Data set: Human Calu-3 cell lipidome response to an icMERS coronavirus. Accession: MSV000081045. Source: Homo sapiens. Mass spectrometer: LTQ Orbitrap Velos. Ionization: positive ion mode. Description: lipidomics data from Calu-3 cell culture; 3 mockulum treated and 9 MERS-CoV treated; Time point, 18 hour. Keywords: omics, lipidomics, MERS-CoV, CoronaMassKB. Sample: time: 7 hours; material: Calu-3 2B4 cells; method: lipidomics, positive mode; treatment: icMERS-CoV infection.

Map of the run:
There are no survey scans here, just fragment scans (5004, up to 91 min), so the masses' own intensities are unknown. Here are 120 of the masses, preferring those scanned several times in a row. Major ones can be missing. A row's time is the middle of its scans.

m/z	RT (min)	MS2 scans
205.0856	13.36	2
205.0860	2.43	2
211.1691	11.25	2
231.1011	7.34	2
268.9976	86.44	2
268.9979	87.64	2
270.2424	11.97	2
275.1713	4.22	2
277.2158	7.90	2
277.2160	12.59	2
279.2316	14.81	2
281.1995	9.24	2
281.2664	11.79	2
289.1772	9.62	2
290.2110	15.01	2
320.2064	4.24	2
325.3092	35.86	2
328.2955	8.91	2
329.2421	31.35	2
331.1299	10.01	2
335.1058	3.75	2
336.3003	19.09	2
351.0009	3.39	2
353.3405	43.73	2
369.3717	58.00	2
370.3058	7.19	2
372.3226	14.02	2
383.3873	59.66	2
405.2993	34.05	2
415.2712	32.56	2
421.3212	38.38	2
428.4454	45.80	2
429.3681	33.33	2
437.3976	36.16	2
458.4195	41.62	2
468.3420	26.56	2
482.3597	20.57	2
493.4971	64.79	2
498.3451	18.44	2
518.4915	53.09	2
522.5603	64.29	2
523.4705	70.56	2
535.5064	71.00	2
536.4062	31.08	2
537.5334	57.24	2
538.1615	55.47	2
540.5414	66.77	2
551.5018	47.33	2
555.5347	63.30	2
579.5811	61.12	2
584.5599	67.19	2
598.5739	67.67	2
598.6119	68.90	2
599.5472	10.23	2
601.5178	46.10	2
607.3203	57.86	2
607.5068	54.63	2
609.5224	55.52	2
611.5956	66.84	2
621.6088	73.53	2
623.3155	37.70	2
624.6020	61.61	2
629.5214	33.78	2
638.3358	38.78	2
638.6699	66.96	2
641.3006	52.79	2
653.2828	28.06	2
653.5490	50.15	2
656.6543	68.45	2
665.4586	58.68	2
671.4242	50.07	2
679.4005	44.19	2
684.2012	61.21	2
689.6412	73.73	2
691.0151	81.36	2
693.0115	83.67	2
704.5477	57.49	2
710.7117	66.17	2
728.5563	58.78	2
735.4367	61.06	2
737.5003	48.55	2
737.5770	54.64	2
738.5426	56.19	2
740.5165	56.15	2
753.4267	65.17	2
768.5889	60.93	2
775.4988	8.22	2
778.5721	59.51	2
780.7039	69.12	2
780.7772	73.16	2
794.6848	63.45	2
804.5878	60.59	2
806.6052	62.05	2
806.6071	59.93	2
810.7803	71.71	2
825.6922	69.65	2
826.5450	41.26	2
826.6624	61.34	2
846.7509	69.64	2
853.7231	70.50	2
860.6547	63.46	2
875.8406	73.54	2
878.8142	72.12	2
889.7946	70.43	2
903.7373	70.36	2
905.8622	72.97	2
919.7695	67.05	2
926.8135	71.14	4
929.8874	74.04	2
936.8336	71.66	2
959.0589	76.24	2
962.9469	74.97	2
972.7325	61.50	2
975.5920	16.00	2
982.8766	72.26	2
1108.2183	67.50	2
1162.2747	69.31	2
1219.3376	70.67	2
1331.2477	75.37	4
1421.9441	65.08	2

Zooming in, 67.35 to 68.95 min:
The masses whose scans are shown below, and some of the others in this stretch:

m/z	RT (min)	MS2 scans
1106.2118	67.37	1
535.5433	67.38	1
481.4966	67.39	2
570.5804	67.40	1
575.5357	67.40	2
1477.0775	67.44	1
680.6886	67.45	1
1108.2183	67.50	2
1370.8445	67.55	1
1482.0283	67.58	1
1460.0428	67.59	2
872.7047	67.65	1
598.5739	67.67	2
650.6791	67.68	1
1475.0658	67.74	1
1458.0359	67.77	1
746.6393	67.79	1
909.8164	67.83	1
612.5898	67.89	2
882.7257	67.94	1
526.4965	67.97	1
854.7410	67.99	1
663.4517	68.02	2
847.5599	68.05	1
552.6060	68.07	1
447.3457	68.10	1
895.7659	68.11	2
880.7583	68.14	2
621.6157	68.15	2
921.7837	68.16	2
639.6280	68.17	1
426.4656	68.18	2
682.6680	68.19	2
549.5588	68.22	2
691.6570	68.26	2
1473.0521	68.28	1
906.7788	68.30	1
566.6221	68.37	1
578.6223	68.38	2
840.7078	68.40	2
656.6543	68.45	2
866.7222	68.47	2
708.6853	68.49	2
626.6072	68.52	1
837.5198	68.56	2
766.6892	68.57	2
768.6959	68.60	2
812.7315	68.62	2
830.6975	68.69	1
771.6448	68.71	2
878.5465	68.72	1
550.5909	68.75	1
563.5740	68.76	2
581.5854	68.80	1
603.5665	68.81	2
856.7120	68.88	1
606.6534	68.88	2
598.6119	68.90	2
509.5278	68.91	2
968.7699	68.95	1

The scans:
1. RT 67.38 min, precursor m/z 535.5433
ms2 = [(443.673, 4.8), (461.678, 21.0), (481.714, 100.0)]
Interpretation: Reads as inorganic or metal-containing ion.

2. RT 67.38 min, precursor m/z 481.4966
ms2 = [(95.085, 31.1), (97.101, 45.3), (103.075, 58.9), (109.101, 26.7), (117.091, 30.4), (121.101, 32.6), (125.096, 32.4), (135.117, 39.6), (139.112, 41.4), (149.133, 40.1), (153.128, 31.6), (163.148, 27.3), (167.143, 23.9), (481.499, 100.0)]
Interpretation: Tentatively Methyl hentriacontanoate, CCCCCCCCCCCCCCCCCCCCCCCCCCCCCCC(=O)OC or a related isomer (C32H64O2, [M+H]+). Likely class: Fatty Acyls.
Possible structures for C32H64O2 [M+H]+ (probability): Methyl hentriacontanoate, CCCCCCCCCCCCCCCCCCCCCCCCCCCCCCC(=O)OC, p=21% | ethyl triacontanoate, CCCCCCCCCCCCCCCCCCCCCCCCCCCCCC(=O)OCC, p=5% | hexyl hexacosanoate, CCCCCCCCCCCCCCCCCCCCCCCCCC(=O)OCCCCCC, p=4% | something else, p=70%

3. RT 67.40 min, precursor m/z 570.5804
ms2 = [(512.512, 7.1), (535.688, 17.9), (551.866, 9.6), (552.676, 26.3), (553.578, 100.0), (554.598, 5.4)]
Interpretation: Best ion formula, uncertain: C36H76NO3+. A better scan would help confirm this.

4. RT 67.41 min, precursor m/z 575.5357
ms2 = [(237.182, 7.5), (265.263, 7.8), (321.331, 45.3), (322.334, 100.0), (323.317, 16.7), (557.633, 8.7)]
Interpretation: Best ion formula, uncertain: C36H72NaO3+. Another ion of the same compound would help confirm this.

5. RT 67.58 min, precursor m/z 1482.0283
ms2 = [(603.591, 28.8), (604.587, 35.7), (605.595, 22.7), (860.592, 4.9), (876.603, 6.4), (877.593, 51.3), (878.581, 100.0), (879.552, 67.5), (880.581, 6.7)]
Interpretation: Best ion formula, uncertain: C81H150NaO17P2+. What was isolated is the M+2 isotope of that ion.

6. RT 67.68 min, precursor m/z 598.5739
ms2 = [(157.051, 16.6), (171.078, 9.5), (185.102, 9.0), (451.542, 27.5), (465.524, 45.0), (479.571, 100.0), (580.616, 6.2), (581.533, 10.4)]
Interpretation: Reads as inorganic or metal-containing ion.

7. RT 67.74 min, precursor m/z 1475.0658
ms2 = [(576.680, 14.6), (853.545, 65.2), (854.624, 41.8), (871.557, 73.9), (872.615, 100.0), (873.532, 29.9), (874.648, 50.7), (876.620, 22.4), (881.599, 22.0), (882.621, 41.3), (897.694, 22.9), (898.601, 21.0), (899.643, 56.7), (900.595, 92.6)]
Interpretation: Best ion formula, uncertain: C81H154NO17P2+. A better scan would help confirm this. Much of the strong signal is not assigned to this ion.

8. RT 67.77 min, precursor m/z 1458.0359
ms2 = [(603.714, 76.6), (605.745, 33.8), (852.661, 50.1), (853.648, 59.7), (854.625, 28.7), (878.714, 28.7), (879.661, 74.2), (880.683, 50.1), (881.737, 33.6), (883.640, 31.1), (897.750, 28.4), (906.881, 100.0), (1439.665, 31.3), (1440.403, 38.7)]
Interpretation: Best ion formula, uncertain: C81H151O17P2+. Another ion of the same compound would help confirm this. Much of the strong signal is not assigned to this ion.

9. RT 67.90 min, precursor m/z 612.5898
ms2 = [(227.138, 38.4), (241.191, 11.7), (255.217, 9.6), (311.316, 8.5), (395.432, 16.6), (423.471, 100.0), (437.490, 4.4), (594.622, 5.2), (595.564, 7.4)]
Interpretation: Best ion formula, uncertain: C38H78NO4+. A better scan would help confirm this. Much of the strong signal is not assigned to this ion.

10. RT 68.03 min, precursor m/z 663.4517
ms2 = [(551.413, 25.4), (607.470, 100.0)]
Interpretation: The ion is C42H64O4P+. A better scan would help confirm this.

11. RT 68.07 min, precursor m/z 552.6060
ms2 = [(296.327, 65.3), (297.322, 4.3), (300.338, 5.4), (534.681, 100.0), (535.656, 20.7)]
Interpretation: Best ion formula, uncertain: C37H78NO+. A better scan would help confirm this.

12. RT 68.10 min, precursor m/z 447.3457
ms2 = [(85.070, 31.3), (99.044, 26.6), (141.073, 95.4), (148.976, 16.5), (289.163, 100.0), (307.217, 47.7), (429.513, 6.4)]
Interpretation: Best ion formula, uncertain: C28H47O4+. A better scan would help confirm this. Much of the strong signal is not assigned to this ion.

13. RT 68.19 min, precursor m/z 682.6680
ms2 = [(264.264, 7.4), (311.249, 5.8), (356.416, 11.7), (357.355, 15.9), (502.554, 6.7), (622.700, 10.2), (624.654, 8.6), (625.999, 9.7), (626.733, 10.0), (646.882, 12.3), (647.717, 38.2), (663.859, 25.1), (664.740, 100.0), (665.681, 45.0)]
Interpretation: Reads as inorganic or metal-containing ion.

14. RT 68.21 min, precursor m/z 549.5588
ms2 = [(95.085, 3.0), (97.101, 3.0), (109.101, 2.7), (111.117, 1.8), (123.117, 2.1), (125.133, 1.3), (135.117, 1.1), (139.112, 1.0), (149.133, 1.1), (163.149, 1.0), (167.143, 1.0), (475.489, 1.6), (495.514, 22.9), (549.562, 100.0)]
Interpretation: Best ion formula, uncertain: C37H73O2+.

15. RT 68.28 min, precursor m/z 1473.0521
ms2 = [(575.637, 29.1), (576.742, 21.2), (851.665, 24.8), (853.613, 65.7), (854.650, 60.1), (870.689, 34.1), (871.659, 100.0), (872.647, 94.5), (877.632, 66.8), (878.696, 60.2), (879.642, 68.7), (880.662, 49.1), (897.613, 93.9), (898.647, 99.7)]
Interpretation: Best ion formula, uncertain: C81H152NO17P2+. A better scan would help confirm this. Much of the strong signal is not assigned to this ion.

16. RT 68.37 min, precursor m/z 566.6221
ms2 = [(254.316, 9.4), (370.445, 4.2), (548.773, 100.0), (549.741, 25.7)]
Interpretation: The ion is C38H80NO+. A better scan would help confirm this.

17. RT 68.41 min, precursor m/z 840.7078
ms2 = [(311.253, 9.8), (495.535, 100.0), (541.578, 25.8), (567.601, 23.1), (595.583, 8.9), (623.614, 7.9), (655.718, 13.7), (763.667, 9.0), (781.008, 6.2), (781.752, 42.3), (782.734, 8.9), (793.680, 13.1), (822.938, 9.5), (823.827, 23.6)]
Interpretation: Best ion formula, uncertain: C53H94NO6+. A better scan would help confirm this.

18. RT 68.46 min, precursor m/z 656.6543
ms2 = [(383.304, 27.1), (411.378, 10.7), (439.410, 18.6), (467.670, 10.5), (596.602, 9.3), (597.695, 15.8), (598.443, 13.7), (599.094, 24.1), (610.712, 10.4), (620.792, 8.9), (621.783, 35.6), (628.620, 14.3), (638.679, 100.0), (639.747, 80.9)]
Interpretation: Reads as inorganic or metal-containing ion.

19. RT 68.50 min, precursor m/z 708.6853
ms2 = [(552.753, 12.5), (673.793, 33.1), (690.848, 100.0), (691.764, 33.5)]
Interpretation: Best ion formula, uncertain: C45H90NO4+. A better scan would help confirm this. Much of the strong signal is not assigned to this ion.

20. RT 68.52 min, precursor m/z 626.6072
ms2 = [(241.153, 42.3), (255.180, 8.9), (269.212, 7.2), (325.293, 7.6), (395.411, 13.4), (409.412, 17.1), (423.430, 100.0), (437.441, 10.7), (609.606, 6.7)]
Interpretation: The ion is C39H80NO4+. A better scan would help confirm this.

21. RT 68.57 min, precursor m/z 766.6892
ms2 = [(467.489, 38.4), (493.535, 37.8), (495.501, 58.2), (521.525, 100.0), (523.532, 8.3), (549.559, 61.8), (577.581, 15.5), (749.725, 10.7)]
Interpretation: The ion is C47H92NO6+. Likely class: Glycerolipids. A better scan would help confirm this.

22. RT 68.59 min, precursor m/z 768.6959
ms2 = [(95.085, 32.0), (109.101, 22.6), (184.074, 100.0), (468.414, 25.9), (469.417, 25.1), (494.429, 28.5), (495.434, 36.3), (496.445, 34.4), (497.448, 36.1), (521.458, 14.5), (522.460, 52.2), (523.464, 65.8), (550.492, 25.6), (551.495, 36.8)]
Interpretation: Fragments with one fitting formula: 109.101 C8H13+, 95.085 C7H11+.

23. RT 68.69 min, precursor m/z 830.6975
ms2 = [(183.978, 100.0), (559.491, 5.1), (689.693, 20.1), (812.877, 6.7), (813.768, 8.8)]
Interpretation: Best ion formula, uncertain: C48H97NO7P+. A better scan would help confirm this.

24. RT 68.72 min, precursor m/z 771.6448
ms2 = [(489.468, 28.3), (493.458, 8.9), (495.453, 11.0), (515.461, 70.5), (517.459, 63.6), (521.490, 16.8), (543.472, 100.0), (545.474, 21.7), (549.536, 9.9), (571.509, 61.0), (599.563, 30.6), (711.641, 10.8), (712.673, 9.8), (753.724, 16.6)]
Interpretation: The ion is C47H88NaO6+. A better scan would help confirm this.

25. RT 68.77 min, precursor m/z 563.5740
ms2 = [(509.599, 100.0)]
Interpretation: Reads as inorganic or metal-containing ion. A better scan would help confirm this.

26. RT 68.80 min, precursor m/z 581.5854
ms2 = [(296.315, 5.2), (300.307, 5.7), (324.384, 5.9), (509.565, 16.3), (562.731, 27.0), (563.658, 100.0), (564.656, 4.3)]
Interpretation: Best ion formula, uncertain: C38H77O3+. Another ion of the same compound would help confirm this.

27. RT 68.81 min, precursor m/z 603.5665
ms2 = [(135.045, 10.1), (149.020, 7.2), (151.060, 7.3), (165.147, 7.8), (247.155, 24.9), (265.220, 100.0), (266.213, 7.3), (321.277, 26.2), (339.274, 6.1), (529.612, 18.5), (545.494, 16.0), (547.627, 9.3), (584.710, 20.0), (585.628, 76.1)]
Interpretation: Best ion formula, uncertain: C38H76NaO3+. Another ion of the same compound would help confirm this.

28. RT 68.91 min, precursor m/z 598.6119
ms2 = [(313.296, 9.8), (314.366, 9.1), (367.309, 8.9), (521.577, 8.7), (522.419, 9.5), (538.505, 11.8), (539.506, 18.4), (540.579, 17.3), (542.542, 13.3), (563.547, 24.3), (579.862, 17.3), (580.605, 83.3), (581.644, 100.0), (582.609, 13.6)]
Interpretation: Best ion formula, uncertain: C38H80NO3+.

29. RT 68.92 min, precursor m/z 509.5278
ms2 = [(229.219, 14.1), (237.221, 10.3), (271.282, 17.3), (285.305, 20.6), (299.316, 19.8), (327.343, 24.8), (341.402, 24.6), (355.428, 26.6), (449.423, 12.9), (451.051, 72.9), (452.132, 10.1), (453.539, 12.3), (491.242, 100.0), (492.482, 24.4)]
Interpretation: Best ion formula, uncertain: C34H69O2+. A better scan would help confirm this. Much of the strong signal is not assigned to this ion.

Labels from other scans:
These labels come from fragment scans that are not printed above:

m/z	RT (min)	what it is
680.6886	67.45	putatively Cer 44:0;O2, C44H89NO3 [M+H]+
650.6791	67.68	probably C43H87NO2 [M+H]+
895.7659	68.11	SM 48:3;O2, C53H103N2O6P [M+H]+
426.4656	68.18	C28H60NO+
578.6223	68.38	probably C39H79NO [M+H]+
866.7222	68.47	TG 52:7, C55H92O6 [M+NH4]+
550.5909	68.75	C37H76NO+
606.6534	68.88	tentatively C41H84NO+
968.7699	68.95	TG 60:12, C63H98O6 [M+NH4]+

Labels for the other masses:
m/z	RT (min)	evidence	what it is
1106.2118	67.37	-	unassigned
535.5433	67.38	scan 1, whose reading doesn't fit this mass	unassigned
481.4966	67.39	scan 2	tentatively Methyl hentriacontanoate or an isomer, C32H64O2 [M+H]+
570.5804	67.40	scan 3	tentatively C36H76NO3+
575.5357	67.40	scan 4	tentatively C36H72NaO3+
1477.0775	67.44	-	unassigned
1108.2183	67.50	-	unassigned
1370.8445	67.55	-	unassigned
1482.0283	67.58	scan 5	perhaps an isotope peak of C81H150NaO17P2+
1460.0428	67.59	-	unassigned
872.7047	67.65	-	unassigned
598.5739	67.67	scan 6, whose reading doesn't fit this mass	unassigned
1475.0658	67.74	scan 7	tentatively C81H154NO17P2+ (the spectrum may be mixed)
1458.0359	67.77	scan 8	tentatively C81H151O17P2+ (the spectrum may be mixed)
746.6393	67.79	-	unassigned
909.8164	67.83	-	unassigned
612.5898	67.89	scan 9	tentatively C38H78NO4+ (the spectrum may be mixed)
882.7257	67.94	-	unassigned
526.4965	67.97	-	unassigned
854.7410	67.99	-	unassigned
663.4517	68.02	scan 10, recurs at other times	probably C42H64O4P+ (perhaps background, or a peak's tail)
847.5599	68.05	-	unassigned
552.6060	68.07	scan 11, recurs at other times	tentatively C37H78NO+ (perhaps background, or a peak's tail)
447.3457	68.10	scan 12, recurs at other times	tentatively C28H47O4+ (the spectrum may be mixed) (perhaps background, or a peak's tail)
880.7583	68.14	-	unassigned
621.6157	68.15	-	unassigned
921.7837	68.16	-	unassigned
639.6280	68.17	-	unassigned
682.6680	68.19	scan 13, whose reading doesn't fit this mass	unassigned
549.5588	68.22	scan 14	tentatively C37H73O2+
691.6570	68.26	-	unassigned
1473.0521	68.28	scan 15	tentatively C81H152NO17P2+ (the spectrum may be mixed)
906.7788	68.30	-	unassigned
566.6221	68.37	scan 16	probably C38H80NO+
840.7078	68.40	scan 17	tentatively C53H94NO6+
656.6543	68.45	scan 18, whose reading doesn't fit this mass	unassigned
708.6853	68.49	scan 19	tentatively C45H90NO4+ (the spectrum may be mixed)
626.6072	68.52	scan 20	probably C39H80NO4+
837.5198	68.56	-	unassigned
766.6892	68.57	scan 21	probably C47H92NO6+
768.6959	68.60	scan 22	unassigned
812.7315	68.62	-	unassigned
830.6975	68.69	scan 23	tentatively C48H97NO7P+
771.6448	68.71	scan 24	probably C47H88NaO6+
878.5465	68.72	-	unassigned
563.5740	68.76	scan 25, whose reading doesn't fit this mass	unassigned
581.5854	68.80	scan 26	tentatively C38H77O3+
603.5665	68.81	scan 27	tentatively C38H76NaO3+
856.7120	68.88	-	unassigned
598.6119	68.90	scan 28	tentatively C38H80NO3+
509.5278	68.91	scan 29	tentatively C34H69O2+ (the spectrum may be mixed)